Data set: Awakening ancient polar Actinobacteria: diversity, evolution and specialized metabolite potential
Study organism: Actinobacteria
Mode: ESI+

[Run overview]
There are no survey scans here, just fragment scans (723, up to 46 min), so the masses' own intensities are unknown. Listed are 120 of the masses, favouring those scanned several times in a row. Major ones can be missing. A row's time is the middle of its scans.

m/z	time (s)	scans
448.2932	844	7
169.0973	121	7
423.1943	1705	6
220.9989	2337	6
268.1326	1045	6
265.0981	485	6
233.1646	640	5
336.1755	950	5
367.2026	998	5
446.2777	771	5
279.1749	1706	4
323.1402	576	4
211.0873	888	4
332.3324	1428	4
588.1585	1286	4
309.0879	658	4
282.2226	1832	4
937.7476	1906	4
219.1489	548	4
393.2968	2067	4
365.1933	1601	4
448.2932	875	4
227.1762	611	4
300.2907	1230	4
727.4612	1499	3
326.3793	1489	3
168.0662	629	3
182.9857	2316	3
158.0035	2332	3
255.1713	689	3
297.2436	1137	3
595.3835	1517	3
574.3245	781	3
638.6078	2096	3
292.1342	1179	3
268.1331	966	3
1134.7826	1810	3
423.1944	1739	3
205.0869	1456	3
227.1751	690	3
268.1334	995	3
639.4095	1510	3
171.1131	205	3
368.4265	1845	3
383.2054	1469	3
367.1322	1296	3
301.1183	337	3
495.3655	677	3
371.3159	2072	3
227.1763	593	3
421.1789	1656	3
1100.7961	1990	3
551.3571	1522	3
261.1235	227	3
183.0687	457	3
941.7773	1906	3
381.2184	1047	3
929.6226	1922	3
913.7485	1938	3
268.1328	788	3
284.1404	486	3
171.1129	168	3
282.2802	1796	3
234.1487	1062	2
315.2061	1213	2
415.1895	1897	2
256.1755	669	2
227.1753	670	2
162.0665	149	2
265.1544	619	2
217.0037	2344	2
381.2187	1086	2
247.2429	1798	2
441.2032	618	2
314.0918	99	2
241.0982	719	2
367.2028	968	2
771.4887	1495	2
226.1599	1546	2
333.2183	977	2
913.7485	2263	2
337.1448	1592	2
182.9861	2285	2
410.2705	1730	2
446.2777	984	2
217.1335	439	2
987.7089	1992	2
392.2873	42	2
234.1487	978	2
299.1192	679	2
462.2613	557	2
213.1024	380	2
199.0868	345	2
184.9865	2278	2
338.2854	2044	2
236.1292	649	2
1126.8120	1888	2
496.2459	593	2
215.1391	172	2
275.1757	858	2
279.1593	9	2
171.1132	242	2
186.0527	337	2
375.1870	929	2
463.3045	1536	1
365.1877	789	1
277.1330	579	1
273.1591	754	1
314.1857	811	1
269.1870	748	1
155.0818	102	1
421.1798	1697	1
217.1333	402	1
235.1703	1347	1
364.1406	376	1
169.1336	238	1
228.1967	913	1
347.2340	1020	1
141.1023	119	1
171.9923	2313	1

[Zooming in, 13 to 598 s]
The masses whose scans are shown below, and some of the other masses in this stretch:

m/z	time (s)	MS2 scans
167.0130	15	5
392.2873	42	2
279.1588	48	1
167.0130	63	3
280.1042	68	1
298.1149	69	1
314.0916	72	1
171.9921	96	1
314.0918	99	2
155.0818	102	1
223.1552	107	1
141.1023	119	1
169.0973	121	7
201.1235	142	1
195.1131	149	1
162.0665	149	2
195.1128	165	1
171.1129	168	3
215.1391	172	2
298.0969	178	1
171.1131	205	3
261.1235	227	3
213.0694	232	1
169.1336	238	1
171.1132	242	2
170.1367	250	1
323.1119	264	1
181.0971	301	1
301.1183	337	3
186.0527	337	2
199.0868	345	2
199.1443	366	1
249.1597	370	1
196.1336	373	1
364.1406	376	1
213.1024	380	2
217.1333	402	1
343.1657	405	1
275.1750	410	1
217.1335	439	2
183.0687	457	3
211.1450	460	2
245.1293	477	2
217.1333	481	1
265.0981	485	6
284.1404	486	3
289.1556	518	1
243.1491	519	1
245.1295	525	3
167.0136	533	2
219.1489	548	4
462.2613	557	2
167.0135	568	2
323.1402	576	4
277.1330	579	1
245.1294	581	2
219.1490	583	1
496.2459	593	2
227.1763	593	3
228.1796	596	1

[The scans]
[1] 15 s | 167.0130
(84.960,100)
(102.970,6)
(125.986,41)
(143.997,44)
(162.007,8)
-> Reads as inorganic or metal-containing ion.

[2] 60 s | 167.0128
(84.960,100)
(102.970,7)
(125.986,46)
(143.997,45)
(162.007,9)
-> Reads as inorganic or metal-containing ion.

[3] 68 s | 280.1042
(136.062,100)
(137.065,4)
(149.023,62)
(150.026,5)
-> Fragment formulas: 149.023 C8H5O3+, 136.062 C5H6N5+. Tentatively decoyinine, C=C1OC(CO)(n2cnc3c(N)ncnc32)C(O)C1O (C11H13N5O4, [M+H]+).
Structure candidates for C11H13N5O4 [M+H]+, most likely first: decoyinine, C=C1OC(CO)(n2cnc3c(N)ncnc32)C(O)C1O, p=55%; [5-(6-aminopurin-9-yl)-3-hydroxyoxolan-2-yl]methyl formate, Nc1ncnc2c1ncn2C1CC(O)C(COC=O)O1, p=6%; O=CNc1ncnc2c1ncn2C1CC(O)C(CO)O1 (in silico), p=3%; none of these, p=36%

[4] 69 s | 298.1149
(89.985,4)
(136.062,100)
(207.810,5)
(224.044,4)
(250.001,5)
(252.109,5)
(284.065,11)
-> Mass differences fit C6H10O5 to 136.062. Low-mass fragments fit 136.062 C5H6N5+. Possible markers: 136.062 (protonated adenine).

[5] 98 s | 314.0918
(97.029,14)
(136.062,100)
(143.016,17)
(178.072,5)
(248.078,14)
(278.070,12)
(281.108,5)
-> Mass differences fit 2 H2O to 278.070. Assigned product ions: 143.016 C6H7O2S+, 136.062 C5H6N5+, 97.029 C5H5O2+. C11H16N5O4S+; most likely C11H15N5O4S as [M+H]+. No structure assigned. Likely class: 5'-deoxyribonucleosides.

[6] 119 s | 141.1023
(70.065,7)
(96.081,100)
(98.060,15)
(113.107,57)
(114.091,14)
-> Mass differences fit HCN to 114.091, CO to 113.107, CH3NO to 96.081. Peaks explained: 113.107 C6H13N2+, 98.060 C5H8NO+, 96.081 C6H10N+. Ion formula probably C7H13N2O+. May be an in-source fragment.

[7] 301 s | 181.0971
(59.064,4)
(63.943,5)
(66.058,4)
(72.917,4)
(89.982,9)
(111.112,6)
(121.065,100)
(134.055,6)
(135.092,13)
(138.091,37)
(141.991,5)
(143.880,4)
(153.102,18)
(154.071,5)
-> Fragments: 153.102 C8H13N2O+, 138.091 C8H12NO+, 121.065 C8H9O+. The ion is C9H13N2O2+.

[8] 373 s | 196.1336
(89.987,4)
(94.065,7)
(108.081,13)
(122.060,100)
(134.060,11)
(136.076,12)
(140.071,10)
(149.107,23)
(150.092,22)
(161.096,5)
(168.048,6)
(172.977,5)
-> The ion is C11H18NO2+.

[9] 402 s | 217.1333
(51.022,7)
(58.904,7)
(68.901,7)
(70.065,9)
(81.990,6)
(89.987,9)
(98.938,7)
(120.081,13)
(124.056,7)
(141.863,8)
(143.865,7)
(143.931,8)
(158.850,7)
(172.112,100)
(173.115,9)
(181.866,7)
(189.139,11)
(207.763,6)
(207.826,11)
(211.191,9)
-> Mass differences fit CO to 189.139, CH3NO to 172.112. Ion formula probably C13H17N2O+. May be an in-source fragment.

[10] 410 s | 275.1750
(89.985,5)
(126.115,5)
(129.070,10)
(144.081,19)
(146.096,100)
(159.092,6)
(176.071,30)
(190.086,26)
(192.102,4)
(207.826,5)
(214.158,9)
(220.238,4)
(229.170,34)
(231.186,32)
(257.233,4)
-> Mass differences fit CO2 to 231.186, CH2O2 to 229.170. Low-mass fragments fit 159.092 C10H11N2+, 146.096 C10H12N+, 144.081 C10H10N+, 129.070 C10H9+.

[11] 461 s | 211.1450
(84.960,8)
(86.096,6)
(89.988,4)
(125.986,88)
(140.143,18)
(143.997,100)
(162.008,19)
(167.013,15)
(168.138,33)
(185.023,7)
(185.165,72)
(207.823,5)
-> Mass differences fit HNCO to 168.138. The ion is C11H19N2O2+. This scan alone may not settle the call. Some main peaks are unassigned, so the spectrum may be mixed.

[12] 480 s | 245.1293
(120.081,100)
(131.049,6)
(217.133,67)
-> Peaks explained: 217.133 C13H17N2O+, 131.049 C9H7O+, 120.081 C8H10N+. The ion is C14H17N2O2+. Likely class: Carboxylic acids and derivatives.

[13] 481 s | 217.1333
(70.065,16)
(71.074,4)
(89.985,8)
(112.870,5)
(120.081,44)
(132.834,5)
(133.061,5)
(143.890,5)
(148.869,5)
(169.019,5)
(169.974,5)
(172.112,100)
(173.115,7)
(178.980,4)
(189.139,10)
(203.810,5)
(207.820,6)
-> The ion is C13H17N2O+. May be an in-source fragment.

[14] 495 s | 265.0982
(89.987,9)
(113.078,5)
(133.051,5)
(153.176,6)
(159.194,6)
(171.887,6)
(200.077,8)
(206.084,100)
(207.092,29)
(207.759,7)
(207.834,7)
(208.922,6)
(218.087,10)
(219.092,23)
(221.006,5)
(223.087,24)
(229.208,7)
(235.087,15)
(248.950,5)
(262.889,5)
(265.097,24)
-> Mass differences fit CH2O to 235.087, C2H2O to 223.087, CH2O2 to 219.092. C16H13N2O2+; most likely C16H12N2O2 as [M+H]+. No structure assigned. This scan alone may not settle the call.

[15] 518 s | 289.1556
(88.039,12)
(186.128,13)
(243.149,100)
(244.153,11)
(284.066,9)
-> C16H21N2O3+; most likely C16H20N2O3 as [M+H]+. No structure assigned. Likely class: Carboxylic acids and derivatives.

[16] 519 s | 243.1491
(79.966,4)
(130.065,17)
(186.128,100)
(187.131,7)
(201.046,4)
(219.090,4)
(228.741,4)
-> Low-mass fragments fit 130.065 C9H8N+. Possible markers: 130.065 (indole methylene). Formula candidates: C15H19N2O+, score 0.09.

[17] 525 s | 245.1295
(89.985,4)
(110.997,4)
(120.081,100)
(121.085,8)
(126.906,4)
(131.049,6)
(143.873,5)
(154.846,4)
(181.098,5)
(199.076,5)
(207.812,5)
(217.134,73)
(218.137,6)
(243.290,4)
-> Mass differences fit CO to 217.134. C14H17N2O2+; most likely C14H16N2O2 as [M+H]+. No structure assigned. Likely class: Carboxylic acids and derivatives. This scan alone may not settle the call.
Structure candidates for C14H16N2O2 [M+H]+, most likely first: cyclo(L-Phe-D-Pro), O=C1NC(Cc2ccccc2)C(=O)N2CCCC12, p=33%; CC1C(=O)N2CCCC2C(=O)N1c1ccccc1, p=5%; none of these, p=62%

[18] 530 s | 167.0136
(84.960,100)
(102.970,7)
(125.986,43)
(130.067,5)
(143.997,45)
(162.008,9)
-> Reads as inorganic or metal-containing ion.

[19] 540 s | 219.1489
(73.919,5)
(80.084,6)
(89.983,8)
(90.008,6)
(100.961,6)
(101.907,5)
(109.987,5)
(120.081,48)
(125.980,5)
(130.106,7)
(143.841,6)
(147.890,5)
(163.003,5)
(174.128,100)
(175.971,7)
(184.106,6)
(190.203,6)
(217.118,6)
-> Mass differences fit CH3NO to 174.128. Ion formula probably C13H19N2O+. This scan alone may not settle the call.

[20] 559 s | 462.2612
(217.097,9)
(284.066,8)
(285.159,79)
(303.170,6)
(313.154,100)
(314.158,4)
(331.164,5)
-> Formula candidates: C20H42NNaO7P+, score 0.43.

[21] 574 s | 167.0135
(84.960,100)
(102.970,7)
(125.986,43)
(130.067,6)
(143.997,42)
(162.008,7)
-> Reads as inorganic or metal-containing ion.

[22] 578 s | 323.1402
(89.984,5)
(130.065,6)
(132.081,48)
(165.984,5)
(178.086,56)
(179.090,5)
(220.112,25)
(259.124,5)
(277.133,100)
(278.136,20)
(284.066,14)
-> C19H19N2O3+; most likely C19H18N2O3 as [M+H]+. No structure assigned. Likely class: Carboxylic acids and derivatives.

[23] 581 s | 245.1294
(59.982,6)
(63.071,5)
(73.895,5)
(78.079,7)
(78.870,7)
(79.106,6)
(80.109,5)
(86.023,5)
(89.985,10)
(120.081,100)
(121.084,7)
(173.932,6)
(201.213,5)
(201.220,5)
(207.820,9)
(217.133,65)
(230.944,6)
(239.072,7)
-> Mass differences fit CO to 217.133. Tentatively cyclo(L-Phe-D-Pro), O=C1NC(Cc2ccccc2)C(=O)N2CCCC12 or a related isomer (C14H16N2O2, [M+H]+). Likely class: Carboxylic acids and derivatives. This scan alone may not settle the call.
Structure candidates for C14H16N2O2 [M+H]+, most likely first: cyclo(L-Phe-D-Pro), O=C1NC(Cc2ccccc2)C(=O)N2CCCC12, p=39%; CC1C(=O)N2CCCC2C(=O)N1c1ccccc1, p=4%; none of these, p=57%

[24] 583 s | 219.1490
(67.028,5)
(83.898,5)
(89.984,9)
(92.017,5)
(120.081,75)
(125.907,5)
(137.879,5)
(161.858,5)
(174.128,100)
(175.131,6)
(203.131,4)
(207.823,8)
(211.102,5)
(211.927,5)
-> Mass differences fit CH3NO to 174.128. Low-mass fragments fit 174.128 C12H16N+, 120.081 C8H10N+. Possible markers: 120.081 (phenylalanine immonium).

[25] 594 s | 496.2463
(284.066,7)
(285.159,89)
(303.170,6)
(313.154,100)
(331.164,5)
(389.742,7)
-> Ion formula probably C27H34N3O6+.

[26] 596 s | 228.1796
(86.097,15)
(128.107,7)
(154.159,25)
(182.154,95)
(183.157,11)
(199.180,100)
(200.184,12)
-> C12H23N2O2+; most likely C12H22N2O2 as [M+H]+. No structure assigned. Likely class: Carboxylic acids and derivatives. The selected precursor is its M+1 isotope peak.

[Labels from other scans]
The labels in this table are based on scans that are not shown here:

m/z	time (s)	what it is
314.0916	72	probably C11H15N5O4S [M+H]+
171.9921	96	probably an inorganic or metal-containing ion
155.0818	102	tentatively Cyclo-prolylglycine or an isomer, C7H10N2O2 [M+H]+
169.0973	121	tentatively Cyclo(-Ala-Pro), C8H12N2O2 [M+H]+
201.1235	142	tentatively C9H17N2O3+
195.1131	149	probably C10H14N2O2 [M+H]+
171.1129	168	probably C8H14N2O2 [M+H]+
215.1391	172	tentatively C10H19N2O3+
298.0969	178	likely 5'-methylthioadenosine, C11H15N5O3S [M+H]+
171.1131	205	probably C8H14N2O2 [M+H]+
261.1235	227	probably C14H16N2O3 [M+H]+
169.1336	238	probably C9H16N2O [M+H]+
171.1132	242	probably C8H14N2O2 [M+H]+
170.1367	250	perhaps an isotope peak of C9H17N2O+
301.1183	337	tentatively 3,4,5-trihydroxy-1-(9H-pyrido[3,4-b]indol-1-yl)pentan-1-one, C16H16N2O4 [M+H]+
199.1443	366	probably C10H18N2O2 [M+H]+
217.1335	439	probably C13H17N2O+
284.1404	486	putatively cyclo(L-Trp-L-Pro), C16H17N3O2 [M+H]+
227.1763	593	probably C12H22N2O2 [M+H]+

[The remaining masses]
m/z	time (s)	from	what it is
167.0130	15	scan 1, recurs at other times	probably an inorganic or metal-containing ion (perhaps background, or a peak's tail)
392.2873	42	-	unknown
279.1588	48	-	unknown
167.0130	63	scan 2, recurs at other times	probably an inorganic or metal-containing ion (perhaps background, or a peak's tail)
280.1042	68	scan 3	tentatively decoyinine, C11H13N5O4 [M+H]+
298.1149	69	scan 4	unknown
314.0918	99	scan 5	probably C11H15N5O4S [M+H]+
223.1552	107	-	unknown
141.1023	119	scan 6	tentatively C7H13N2O+
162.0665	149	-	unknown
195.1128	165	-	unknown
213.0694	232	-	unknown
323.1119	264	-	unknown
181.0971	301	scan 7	C9H13N2O2+
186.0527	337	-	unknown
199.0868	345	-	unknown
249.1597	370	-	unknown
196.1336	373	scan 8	C11H18NO2+
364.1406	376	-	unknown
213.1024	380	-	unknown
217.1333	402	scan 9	tentatively C13H17N2O+
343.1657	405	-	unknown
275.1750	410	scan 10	unknown
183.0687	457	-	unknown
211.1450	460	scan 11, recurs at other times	probably C11H19N2O2+ (the spectrum may be mixed) (perhaps background, or a peak's tail)
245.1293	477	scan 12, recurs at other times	C14H17N2O2+ (perhaps background, or a peak's tail)
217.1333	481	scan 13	probably C13H17N2O+
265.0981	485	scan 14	probably C16H12N2O2 [M+H]+
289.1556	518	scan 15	probably C16H20N2O3 [M+H]+
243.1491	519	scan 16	unknown
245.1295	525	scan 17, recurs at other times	probably C14H16N2O2 [M+H]+ (perhaps background, or a peak's tail)
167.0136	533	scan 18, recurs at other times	probably an inorganic or metal-containing ion (perhaps background, or a peak's tail)
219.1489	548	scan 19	tentatively C13H19N2O+
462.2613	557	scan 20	unknown
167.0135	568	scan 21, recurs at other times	probably an inorganic or metal-containing ion (perhaps background, or a peak's tail)
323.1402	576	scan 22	probably C19H18N2O3 [M+H]+
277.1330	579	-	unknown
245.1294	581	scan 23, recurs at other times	tentatively cyclo(L-Phe-D-Pro) or an isomer, C14H16N2O2 [M+H]+ (perhaps background, or a peak's tail)
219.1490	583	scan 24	unknown
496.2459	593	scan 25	tentatively C27H34N3O6+
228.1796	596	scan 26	perhaps an isotope peak of C12H23N2O2+